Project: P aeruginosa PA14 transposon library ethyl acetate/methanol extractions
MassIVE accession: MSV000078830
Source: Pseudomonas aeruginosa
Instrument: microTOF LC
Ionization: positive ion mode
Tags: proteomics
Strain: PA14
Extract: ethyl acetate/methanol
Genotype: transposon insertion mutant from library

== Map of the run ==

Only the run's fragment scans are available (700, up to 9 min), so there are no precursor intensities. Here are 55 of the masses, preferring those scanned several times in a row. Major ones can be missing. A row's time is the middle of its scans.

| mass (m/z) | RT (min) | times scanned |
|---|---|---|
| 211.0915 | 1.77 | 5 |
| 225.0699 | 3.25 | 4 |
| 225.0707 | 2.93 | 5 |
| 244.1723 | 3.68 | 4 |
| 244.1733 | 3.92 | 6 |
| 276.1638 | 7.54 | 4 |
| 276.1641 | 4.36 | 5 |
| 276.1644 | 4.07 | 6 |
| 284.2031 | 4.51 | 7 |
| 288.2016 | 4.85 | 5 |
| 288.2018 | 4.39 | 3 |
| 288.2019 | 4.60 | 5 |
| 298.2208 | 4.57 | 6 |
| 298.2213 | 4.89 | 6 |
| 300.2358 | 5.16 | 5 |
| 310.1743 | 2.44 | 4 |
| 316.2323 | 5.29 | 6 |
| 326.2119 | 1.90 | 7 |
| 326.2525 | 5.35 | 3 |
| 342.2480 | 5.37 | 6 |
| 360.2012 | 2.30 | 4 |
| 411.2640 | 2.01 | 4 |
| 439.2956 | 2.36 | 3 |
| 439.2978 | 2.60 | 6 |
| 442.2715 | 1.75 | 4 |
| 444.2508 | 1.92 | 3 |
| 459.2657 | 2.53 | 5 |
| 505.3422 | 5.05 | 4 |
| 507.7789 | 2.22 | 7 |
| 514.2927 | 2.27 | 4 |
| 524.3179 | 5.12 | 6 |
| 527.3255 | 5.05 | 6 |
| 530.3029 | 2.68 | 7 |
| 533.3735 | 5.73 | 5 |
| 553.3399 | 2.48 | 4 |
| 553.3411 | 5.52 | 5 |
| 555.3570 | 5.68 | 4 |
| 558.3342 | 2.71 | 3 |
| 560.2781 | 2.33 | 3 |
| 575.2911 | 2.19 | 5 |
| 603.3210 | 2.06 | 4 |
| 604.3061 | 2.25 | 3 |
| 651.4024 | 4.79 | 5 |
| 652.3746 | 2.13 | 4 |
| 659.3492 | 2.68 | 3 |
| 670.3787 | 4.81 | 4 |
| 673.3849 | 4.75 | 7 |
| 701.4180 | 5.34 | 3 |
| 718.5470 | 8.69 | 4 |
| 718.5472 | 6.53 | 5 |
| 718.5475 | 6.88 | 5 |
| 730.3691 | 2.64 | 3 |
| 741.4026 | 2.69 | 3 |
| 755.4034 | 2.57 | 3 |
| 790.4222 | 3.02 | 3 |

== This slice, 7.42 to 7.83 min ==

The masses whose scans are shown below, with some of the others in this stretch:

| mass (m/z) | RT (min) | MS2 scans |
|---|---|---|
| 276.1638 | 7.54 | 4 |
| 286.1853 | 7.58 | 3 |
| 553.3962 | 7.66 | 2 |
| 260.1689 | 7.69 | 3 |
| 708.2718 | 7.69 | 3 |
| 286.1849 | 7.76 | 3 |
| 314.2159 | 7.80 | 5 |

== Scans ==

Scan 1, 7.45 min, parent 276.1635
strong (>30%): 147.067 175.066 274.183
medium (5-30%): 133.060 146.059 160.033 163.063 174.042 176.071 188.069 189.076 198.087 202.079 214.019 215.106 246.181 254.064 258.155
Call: Likely formula C16H21NO3 ([M+H]+, ion C16H22NO3+).

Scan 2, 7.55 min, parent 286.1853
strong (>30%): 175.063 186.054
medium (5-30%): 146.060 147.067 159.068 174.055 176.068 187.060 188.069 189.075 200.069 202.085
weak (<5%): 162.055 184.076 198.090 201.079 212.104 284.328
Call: Likely calcium adduct ion: CaC15H29NNa+.

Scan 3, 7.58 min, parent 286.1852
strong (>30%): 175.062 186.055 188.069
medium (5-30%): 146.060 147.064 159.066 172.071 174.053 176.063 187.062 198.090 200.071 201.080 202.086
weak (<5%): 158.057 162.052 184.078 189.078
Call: Likely calcium adduct ion: CaC15H29NNa+.

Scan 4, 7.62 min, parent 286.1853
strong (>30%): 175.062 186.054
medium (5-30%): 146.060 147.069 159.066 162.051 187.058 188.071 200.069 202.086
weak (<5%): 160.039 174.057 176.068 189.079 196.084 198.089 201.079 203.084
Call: Likely calcium adduct ion: CaC15H29NNa+.

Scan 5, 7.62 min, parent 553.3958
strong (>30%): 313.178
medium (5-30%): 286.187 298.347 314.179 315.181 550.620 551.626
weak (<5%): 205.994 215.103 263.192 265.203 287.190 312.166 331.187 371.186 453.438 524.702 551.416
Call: Best ion formula, uncertain: C30H58NaO5S+. A better scan would help confirm this.
Annotated peaks: 313.178 C15H30NaO3S+
Candidates for C30H58O5S [M+Na]+, with the chance of each: Didodecyl 3,3'-sulphinylbispropionate, CCCCCCCCCCCCOC(=O)CC[S+]([O-])CCC(=O)OCCCCCCCCCCCC, p=0.24; something else, p=0.76

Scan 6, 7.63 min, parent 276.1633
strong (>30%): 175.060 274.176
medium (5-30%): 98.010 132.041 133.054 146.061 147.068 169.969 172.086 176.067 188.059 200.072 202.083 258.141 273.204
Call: The ion is C16H22NO3+. A better scan would help confirm this. Much of the strong signal is not assigned to this ion.

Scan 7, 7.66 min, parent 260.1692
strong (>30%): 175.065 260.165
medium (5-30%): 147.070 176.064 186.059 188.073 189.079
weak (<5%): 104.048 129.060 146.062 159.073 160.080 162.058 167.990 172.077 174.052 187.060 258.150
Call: Likely calcium adduct ion: CaC15H26N+. A better scan would help confirm this.

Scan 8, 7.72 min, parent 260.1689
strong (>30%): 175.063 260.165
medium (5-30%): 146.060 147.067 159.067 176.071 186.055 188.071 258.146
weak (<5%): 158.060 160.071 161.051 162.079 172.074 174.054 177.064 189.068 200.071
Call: Tentatively 2-heptyl-3-hydroxy-4(1H)-Quinolone, CCCCCCCc1nc2ccccc2c(O)c1O (C16H21NO2, [M+H]+).
Annotated peaks: 260.165 C16H22NO2+ (precursor); 188.071 C11H10NO2+ (loss of C5H12); 176.071 C10H10NO2+ (loss of C6H12); 174.054 C10H8NO2+ (loss of C6H14); 172.074 C11H10NO+ (loss of C5H12O); 158.060 C10H8NO+; 146.060 C9H8NO+
Candidates for C16H21NO2 [M+H]+, with the chance of each: 2-heptyl-3-hydroxy-4(1H)-Quinolone, CCCCCCCc1nc2ccccc2c(O)c1O, p=0.52; something else, p=0.48

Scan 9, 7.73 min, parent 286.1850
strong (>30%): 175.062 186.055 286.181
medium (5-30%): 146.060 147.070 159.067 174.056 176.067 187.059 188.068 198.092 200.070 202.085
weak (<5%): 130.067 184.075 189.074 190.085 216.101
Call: Likely calcium adduct ion: CaC15H29NNa+.

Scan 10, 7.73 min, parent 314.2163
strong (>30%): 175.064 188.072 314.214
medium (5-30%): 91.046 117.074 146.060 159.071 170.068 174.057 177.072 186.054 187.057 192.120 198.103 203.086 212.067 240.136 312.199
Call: Reads as metal adduct ion. A better scan would help confirm this.

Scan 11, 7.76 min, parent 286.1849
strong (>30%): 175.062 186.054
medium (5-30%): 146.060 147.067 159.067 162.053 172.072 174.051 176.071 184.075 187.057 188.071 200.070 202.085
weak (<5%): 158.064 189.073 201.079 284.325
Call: Likely calcium adduct ion: CaC15H29NNa+.

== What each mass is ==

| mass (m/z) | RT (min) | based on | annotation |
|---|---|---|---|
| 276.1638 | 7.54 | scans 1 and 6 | probably C16H21NO3 [M+H]+ |
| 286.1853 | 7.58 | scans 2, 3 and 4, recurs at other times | probably a calcium adduct ion (perhaps background, or a peak's tail) |
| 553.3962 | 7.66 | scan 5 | tentatively C30H58NaO5S+ |
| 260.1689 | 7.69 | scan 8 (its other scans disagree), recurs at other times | tentatively 2-heptyl-3-hydroxy-4(1H)-Quinolone, C16H21NO2 [M+H]+ (perhaps background, or a peak's tail) |
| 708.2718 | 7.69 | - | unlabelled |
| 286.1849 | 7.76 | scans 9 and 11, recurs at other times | probably a calcium adduct ion (perhaps background, or a peak's tail) |
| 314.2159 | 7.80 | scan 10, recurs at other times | probably a metal adduct ion (perhaps background, or a peak's tail) |